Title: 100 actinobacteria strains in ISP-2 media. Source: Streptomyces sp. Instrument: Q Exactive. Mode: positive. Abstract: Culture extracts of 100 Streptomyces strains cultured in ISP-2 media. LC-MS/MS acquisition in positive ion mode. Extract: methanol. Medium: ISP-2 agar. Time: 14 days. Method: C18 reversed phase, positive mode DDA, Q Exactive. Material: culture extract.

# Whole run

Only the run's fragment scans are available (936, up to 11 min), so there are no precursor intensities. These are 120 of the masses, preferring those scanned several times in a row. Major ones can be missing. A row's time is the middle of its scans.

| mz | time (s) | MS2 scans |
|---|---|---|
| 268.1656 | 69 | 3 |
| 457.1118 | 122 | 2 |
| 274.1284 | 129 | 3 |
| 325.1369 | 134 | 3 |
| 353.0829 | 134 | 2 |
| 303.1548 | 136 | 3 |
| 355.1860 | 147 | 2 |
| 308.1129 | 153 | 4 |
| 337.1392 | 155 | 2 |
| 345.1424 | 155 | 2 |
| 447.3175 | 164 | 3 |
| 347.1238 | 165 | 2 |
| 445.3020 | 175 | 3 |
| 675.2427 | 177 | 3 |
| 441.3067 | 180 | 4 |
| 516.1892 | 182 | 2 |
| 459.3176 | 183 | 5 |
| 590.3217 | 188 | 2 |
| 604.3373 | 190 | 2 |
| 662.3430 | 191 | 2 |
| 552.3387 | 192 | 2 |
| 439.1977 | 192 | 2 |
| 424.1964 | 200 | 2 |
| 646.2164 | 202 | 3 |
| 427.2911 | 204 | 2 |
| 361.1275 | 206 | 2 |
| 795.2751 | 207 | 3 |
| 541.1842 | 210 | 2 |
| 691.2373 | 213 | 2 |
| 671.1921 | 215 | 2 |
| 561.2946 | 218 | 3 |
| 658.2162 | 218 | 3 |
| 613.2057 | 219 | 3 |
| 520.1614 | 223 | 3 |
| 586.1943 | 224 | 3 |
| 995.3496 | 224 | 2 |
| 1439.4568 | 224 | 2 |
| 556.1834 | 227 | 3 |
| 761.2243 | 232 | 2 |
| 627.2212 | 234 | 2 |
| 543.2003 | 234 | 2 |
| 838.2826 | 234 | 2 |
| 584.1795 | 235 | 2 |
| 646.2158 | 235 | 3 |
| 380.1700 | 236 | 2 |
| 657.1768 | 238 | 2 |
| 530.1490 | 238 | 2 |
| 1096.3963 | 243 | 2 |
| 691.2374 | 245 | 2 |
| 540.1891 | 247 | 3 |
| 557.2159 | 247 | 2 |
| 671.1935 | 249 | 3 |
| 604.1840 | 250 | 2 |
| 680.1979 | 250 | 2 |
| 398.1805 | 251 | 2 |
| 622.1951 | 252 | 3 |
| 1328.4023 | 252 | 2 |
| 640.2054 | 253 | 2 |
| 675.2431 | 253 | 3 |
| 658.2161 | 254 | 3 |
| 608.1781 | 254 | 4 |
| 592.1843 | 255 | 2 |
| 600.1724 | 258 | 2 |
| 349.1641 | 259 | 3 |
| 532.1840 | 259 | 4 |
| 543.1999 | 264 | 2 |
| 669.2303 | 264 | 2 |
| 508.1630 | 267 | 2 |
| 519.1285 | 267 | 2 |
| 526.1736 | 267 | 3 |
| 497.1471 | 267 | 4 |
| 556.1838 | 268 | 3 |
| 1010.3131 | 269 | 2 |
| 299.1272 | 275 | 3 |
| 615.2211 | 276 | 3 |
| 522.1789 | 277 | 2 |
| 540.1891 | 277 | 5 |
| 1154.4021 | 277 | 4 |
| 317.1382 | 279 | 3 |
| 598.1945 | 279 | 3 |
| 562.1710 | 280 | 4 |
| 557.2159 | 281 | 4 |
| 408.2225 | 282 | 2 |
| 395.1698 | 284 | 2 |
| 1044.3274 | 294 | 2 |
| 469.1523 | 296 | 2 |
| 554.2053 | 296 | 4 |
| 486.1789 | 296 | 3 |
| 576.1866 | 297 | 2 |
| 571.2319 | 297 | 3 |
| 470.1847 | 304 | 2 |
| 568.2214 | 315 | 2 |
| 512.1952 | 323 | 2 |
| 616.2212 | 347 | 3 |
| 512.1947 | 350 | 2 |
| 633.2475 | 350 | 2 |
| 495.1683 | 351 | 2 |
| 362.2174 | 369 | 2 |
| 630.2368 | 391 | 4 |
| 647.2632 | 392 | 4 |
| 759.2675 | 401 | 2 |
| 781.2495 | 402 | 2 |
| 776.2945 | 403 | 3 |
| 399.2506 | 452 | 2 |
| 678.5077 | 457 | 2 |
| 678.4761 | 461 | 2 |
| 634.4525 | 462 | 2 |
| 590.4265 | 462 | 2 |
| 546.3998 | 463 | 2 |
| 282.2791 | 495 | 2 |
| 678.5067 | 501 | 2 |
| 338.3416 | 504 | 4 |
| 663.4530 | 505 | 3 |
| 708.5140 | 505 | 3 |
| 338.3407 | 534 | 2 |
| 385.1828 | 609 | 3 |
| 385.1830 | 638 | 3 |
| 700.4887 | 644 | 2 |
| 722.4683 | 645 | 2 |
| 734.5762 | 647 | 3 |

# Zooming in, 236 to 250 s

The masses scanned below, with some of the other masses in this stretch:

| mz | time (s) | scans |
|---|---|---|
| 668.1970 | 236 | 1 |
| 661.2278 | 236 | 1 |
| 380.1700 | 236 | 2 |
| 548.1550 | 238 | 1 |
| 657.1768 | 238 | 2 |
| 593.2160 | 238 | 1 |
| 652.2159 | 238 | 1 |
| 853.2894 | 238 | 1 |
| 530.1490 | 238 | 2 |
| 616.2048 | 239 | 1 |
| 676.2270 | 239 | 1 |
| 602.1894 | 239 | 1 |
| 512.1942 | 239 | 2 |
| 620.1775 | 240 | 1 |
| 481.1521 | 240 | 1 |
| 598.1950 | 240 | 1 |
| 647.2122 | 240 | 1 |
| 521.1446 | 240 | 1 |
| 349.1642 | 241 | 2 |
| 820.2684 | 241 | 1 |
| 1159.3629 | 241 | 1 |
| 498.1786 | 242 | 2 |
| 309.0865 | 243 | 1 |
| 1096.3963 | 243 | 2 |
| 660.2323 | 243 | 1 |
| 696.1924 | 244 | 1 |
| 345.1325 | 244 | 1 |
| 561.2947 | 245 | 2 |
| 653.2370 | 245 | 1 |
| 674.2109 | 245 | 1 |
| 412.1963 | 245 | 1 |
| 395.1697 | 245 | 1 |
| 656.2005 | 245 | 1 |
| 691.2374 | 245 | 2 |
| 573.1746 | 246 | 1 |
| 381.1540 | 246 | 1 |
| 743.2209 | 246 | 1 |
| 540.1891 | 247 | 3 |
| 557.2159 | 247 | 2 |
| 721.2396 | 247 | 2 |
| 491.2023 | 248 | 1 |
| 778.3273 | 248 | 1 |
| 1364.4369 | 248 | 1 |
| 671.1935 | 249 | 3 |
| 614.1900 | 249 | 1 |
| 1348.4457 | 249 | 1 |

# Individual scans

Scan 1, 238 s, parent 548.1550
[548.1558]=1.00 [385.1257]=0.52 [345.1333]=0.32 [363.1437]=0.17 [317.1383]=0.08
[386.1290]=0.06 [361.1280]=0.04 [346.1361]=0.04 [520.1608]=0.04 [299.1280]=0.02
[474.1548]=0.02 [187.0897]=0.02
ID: C24H31NNaO10S+; most likely C24H31NO10S as [M+Na]+. No structure assigned. Class: Carboxylic acids and derivatives. This ion alone may not settle the call.
Annotated peaks: 385.1257: C19H22NaO7+ (loss of C5H9NO3S); 520.1608: C23H31NNaO9S+ (loss of CO); 548.1558: C24H31NNaO10S+ (precursor)

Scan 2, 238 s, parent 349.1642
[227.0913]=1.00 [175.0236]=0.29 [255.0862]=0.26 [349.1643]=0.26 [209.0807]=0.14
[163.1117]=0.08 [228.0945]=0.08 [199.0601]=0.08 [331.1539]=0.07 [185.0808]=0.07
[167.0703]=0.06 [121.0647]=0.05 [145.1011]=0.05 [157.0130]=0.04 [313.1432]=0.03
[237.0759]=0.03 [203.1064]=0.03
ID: Ion formula probably C19H25O6+.
Annotated peaks: 121.0647: C8H9O+; 145.1011: C11H13+; 163.1117: C11H15O+ (loss of C8H10O5); 167.0703: C9H11O3+ (loss of C10H14O3); 175.0236: C6H7O6+ (loss of C13H18); 185.0808: C9H13O4+ (loss of C10H12O2); 199.0601: C9H11O5+ (loss of C10H14O); 209.0807: C11H13O4+ (loss of C8H12O2); 227.0913: C11H15O5+ (loss of C8H10O); 255.0862: C12H15O6+ (loss of C7H10); 331.1539: C19H23O5+ (loss of H2O); 349.1643: C19H25O6+ (precursor)

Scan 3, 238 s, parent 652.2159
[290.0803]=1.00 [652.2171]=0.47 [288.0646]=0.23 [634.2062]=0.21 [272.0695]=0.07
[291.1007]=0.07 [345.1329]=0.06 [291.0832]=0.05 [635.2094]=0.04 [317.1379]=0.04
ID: Precursor loses H2O to 634.2062. Ranked ion formulas (unconfirmed): C35H35NNaO10+, score 0.58. If right, neutral C35H35NO10, [M+Na]+. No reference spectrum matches.

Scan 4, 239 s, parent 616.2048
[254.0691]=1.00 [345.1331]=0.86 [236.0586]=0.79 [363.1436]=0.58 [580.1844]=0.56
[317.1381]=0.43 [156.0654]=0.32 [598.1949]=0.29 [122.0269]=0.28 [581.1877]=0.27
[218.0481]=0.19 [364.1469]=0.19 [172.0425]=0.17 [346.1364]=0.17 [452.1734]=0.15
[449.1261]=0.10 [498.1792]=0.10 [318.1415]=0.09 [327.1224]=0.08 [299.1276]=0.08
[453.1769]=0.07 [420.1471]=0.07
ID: Precursor loses H2O to 598.1949, 2 H2O to 580.1844. Ranked ion formulas (unconfirmed): C37H28F2N3O4+, score 0.33; C34H29F3N3O5+, score 0.33. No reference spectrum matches.

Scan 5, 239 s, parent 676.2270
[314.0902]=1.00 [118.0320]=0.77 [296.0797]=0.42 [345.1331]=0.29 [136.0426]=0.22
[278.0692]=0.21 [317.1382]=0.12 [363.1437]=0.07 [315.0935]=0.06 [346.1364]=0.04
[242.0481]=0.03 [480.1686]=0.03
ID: Ranked ion formulas (unconfirmed): C29H42NO15S+, score 0.09. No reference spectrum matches.

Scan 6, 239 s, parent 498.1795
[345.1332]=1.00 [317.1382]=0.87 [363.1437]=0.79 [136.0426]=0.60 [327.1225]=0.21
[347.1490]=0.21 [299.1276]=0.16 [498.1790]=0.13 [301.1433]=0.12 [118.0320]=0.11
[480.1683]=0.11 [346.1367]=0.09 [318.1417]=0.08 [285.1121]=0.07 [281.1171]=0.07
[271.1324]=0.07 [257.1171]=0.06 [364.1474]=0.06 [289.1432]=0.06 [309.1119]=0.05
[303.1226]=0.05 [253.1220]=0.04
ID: C23H32NO9S+; most likely C23H31NO9S as [M+H]+. No structure assigned.
Annotated peaks: 118.0320: C4H8NOS+; 136.0426: C4H10NO2S+; 253.1220: C17H17O2+; 257.1171: C16H17O3+; 271.1324: C17H19O3+; 281.1171: C18H17O3+; 285.1121: C17H17O4+; 289.1432: C17H21O4+; 299.1276: C18H19O4+ (loss of C5H13NO5S); 301.1433: C18H21O4+ (loss of C5H11NO5S); 303.1226: C17H19O5+ (loss of C6H13NO4S); 327.1225: C19H19O5+; 347.1490: C19H23O6+ (loss of C4H9NO3S); 480.1683: C23H30NO8S+ (loss of H2O); 498.1790: C23H32NO9S+ (precursor)

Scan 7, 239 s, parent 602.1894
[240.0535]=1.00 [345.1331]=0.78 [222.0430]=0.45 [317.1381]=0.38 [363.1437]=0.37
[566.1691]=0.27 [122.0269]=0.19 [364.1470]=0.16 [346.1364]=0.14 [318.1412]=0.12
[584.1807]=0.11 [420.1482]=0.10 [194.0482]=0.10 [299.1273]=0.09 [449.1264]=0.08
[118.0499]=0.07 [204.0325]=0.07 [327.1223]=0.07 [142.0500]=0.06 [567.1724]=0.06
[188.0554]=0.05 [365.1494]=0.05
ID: Precursor loses H2O to 584.1807, 2 H2O to 566.1691. Small ions: 142.0500 C6H8NO3+, 118.0499 C4H8NO3+. No confident formula. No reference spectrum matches.

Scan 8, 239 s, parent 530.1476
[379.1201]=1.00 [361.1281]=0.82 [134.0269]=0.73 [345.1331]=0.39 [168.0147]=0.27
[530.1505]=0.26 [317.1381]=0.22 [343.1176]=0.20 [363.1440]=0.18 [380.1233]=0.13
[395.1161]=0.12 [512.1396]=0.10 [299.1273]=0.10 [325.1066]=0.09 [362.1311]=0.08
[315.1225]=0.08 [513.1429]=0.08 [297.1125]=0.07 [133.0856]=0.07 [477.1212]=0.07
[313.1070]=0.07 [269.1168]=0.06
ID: Ranked ion formulas (unconfirmed): C26H28NO9S+, score 0.43. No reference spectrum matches.

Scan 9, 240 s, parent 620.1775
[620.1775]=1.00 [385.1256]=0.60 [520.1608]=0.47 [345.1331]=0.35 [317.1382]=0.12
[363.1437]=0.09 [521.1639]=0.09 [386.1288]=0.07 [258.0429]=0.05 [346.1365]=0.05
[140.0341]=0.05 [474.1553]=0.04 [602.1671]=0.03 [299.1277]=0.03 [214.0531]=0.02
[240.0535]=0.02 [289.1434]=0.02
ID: Ranked ion formulas (unconfirmed): C33H34NO7S2+, score 0.51. If right, neutral C33H33NO7S2, [M+H]+. Assuming C33H34NO7S2+: assigned product ions: 602.1671 C33H32NO6S2+, 520.1608 C29H30NO4S2+, 385.1256 C25H21O2S+, 299.1277 C18H19O4+, 258.0429 C10H12NO5S+, 140.0341 C6H6NO3+. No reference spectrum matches.

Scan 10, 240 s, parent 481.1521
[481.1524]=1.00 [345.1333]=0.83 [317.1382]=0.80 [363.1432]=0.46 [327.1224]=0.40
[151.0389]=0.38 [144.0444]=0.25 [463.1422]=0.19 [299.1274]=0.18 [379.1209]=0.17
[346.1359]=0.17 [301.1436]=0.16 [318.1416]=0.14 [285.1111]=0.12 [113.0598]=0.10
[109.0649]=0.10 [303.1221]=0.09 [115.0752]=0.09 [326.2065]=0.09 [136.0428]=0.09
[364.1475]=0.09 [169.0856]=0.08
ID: Composition C23H29O9S+; not identified further. This ion alone may not settle the call.
Annotated peaks: 109.0649: C7H9O+; 113.0598: C6H9O2+; 115.0752: C6H11O2+; 151.0389: C8H7O3+; 169.0856: C9H13O3+; 285.1111: C17H17O4+ (loss of C6H12O5S); 299.1274: C18H19O4+ (loss of C5H10O5S); 301.1436: C18H21O4+ (loss of C5H8O5S); 303.1221: C17H19O5+ (loss of C6H10O4S); 327.1224: C19H19O5+ (loss of C4H10O4S); 379.1209: C19H23O6S+ (loss of C4H6O3); 463.1422: C23H27O8S+ (loss of H2O); 481.1524: C23H29O9S+ (precursor)

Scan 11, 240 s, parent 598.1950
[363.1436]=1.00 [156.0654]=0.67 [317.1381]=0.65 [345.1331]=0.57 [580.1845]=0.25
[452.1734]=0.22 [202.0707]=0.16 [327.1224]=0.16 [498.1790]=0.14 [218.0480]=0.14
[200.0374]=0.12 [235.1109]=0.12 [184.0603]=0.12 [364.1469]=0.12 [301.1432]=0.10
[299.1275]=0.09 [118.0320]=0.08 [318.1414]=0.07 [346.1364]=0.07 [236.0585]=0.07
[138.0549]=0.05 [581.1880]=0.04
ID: Precursor loses H2O to 580.1845. Ranked ion formulas (unconfirmed): C27H36NO12S+, score 0.16. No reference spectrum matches.

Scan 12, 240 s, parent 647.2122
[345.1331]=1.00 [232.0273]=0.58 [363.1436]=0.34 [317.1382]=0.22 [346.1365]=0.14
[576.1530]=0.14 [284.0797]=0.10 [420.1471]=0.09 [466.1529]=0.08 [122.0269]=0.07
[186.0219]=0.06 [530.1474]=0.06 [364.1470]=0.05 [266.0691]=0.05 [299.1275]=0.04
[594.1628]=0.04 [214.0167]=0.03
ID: Ranked ion formulas (unconfirmed): C27H39N2O14S+, score 0.41. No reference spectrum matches.

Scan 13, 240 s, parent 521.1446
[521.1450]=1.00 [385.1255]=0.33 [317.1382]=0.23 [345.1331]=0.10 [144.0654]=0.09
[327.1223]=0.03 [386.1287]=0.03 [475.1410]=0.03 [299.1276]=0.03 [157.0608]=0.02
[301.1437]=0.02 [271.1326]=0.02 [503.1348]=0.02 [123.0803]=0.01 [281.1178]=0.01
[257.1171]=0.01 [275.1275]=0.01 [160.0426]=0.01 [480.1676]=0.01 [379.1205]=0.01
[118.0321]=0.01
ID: Small ions: 157.0608 C6H9N2O3+, 144.0654 C6H10NO3+. Ranked ion formulas (unconfirmed): C21H25N6O8S+, score 0.16; C29H21N4O6+, score 0.10. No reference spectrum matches.

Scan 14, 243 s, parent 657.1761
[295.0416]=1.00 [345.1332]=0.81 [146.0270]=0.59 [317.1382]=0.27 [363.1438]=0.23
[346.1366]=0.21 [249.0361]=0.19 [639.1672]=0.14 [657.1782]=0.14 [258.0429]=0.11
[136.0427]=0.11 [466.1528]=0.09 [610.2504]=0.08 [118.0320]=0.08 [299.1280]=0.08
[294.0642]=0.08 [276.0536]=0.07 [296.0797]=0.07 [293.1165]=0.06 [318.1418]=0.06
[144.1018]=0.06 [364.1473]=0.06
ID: Precursor loses H2O to 639.1672. Ranked ion formulas (unconfirmed): C31H33N2O12S+, score 0.13. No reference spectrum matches.

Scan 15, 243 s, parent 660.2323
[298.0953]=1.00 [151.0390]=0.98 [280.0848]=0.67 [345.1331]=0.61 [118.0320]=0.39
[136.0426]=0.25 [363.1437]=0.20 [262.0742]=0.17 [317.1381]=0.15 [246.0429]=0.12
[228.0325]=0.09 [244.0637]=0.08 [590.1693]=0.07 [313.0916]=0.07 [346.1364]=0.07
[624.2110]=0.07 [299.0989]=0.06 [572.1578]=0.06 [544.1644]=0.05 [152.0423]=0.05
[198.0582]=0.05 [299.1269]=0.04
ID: Ranked ion formulas (unconfirmed): C29H42NO14S+, score 0.09. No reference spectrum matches.

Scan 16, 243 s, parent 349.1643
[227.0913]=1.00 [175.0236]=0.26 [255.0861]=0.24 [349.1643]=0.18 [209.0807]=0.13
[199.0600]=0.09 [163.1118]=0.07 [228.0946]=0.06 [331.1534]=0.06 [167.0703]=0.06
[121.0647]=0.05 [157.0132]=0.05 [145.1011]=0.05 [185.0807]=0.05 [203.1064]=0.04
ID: Ion formula probably C19H25O6+.
Annotated peaks: 121.0647: C8H9O+; 145.1011: C11H13+; 157.0132: C6H5O5+ (loss of C13H20O); 163.1118: C11H15O+ (loss of C8H10O5); 167.0703: C9H11O3+ (loss of C10H14O3); 175.0236: C6H7O6+ (loss of C13H18); 185.0807: C9H13O4+ (loss of C10H12O2); 199.0600: C9H11O5+ (loss of C10H14O); 209.0807: C11H13O4+ (loss of C8H12O2); 227.0913: C11H15O5+ (loss of C8H10O); 255.0861: C12H15O6+ (loss of C7H10); 331.1534: C19H23O5+ (loss of H2O); 349.1643: C19H25O6+ (precursor)

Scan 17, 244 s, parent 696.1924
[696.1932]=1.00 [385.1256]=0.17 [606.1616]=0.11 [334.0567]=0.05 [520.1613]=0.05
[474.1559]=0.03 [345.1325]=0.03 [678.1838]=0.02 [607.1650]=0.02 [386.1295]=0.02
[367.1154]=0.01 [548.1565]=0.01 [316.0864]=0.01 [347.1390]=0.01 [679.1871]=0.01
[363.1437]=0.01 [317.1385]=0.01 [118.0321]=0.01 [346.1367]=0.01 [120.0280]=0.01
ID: Precursor loses H2O to 678.1838, C6H8O6 to 520.1613. No confident formula. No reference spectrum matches.

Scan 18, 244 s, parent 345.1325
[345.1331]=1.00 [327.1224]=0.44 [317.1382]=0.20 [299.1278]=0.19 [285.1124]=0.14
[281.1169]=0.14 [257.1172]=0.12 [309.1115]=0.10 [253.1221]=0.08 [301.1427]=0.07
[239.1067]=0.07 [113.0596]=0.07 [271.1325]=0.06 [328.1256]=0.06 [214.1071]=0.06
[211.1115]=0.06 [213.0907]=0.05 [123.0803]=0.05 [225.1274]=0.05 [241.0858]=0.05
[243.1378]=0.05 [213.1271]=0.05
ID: Composition C19H21O6+; not identified further.
Annotated peaks: 113.0596: C6H9O2+; 123.0803: C8H11O+; 211.1115: C15H15O+ (loss of C4H6O5); 213.0907: C14H13O2+ (loss of C5H8O4); 213.1271: C15H17O+ (loss of C4H4O5); 225.1274: C16H17O+ (loss of C3H4O5); 239.1067: C16H15O2+ (loss of C3H6O4); 241.0858: C15H13O3+ (loss of C4H8O3); 243.1378: C16H19O2+ (loss of C3H2O4); 253.1221: C17H17O2+ (loss of C2H4O4); 257.1172: C16H17O3+ (loss of C3H4O3); 271.1325: C17H19O3+ (loss of C2H2O3); 281.1169: C18H17O3+ (loss of CH2O2 + H2O); 285.1124: C17H17O4+ (loss of C2H4O2); 299.1278: C18H19O4+ (loss of CH2O2); 301.1427: C18H21O4+ (loss of CO2); 309.1115: C19H17O4+ (loss of 2 H2O); 327.1224: C19H19O5+ (loss of H2O)

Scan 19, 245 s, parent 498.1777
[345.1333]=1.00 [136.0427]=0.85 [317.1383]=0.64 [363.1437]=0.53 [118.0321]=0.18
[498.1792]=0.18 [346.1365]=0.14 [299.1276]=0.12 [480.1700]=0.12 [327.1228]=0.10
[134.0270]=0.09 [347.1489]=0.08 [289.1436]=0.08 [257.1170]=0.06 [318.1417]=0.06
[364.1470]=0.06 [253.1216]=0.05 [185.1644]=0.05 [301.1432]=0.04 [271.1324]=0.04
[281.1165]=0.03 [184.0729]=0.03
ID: C23H32NO9S+; most likely C23H31NO9S as [M+H]+. No structure assigned.
Annotated peaks: 118.0321: C4H8NOS+; 134.0270: C4H8NO2S+; 136.0427: C4H10NO2S+; 253.1216: C17H17O2+; 257.1170: C16H17O3+; 271.1324: C17H19O3+; 289.1436: C17H21O4+; 299.1276: C18H19O4+ (loss of C5H13NO5S); 301.1432: C18H21O4+ (loss of C5H11NO5S); 327.1228: C19H19O5+; 347.1489: C19H23O6+ (loss of C4H9NO3S); 480.1700: C23H30NO8S+ (loss of H2O); 498.1792: C23H32NO9S+ (precursor)

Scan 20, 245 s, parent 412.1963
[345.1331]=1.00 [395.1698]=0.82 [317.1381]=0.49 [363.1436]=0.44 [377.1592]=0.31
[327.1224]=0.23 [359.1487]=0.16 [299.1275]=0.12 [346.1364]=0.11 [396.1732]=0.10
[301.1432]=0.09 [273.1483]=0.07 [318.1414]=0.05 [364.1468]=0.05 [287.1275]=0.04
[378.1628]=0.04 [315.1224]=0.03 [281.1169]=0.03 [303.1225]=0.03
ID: C20H30NO8+; most likely C20H26O8 as [M+NH4]+. No structure assigned.
Annotated peaks: 273.1483: C17H21O3+ (loss of C3H9NO5); 287.1275: C17H19O4+; 299.1275: C18H19O4+; 301.1432: C18H21O4+; 327.1224: C19H19O5+; 359.1487: C20H23O6+ (loss of 2 H2O + NH3); 377.1592: C20H25O7+ (loss of H2O + NH3); 395.1698: C20H27O8+ (loss of NH3)

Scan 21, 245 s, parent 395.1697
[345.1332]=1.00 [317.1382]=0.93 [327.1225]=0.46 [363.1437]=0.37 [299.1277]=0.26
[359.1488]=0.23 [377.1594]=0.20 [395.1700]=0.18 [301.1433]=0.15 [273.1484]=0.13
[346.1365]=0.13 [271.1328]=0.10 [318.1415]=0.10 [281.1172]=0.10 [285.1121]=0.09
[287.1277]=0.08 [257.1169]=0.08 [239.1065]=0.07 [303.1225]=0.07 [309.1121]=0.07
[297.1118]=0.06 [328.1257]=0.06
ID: Comes out with scan 20, and together they fit one molecule, C20H26O8, as [M+NH4]+ there and [M+H]+ here. So this ion is probably C20H27O8+.
Annotated peaks: 257.1169: C16H17O3+ (loss of C4H10O5); 271.1328: C17H19O3+ (loss of C3H8O5); 273.1484: C17H21O3+ (loss of C3H6O5); 281.1172: C18H17O3+; 285.1121: C17H17O4+; 287.1277: C17H19O4+ (loss of C3H8O4); 297.1118: C18H17O4+; 299.1277: C18H19O4+; 301.1433: C18H21O4+ (loss of C2H6O4); 303.1225: C17H19O5+ (loss of C3H8O3); 309.1121: C19H17O4+; 327.1225: C19H19O5+; 359.1488: C20H23O6+ (loss of 2 H2O); 377.1594: C20H25O7+ (loss of H2O); 395.1700: C20H27O8+ (precursor)

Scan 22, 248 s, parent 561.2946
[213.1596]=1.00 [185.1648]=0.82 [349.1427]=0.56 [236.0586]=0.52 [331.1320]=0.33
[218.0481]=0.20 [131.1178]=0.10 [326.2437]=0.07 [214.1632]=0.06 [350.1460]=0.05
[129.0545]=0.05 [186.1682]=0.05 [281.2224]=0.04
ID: Ranked ion formulas (unconfirmed): C33H41N2O6+, score 0.21. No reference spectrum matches.

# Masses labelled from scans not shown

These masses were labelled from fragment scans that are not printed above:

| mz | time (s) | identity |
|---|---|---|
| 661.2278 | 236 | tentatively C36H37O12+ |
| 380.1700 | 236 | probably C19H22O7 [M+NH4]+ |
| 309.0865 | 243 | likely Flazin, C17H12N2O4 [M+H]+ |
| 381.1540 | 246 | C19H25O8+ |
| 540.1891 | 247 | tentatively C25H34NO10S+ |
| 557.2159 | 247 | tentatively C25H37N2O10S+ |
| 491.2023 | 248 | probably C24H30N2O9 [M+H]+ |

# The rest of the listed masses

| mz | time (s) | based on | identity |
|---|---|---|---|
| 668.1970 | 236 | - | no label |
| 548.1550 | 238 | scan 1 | probably C24H31NO10S [M+Na]+ |
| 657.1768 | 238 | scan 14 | no label |
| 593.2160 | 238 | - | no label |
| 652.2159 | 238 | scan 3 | no label |
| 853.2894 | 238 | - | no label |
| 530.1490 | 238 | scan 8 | no label |
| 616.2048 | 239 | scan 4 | no label |
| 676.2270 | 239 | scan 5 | no label |
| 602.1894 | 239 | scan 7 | no label |
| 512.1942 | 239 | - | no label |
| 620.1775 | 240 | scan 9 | no label |
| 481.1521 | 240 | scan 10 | probably C23H29O9S+ |
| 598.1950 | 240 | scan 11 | no label |
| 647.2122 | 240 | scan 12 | no label |
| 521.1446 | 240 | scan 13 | no label |
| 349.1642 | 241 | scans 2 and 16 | tentatively C19H25O6+ |
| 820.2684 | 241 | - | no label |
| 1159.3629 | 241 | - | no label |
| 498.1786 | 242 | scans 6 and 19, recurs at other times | probably C23H31NO9S [M+H]+ (perhaps background, or a peak's tail) |
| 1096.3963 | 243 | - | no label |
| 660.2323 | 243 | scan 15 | no label |
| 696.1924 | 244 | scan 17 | no label |
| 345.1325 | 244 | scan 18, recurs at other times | C19H21O6+ (perhaps background, or a peak's tail) |
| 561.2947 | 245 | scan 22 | no label |
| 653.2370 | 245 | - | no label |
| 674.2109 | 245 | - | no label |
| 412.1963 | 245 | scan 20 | probably C20H26O8 [M+NH4]+ |
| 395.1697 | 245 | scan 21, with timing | probably [M+H]+ of the molecule that gives 412.1963 (C20H26O8) |
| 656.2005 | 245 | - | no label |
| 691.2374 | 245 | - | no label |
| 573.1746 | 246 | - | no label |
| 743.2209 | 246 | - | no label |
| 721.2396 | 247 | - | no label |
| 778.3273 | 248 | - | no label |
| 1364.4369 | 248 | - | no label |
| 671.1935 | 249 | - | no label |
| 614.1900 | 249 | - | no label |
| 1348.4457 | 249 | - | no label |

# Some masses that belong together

- At 245 s, 2 masses probably come from one molecule, C20H26O8: 412.1963 [M+NH4]+ and 395.1697 [M+H]+.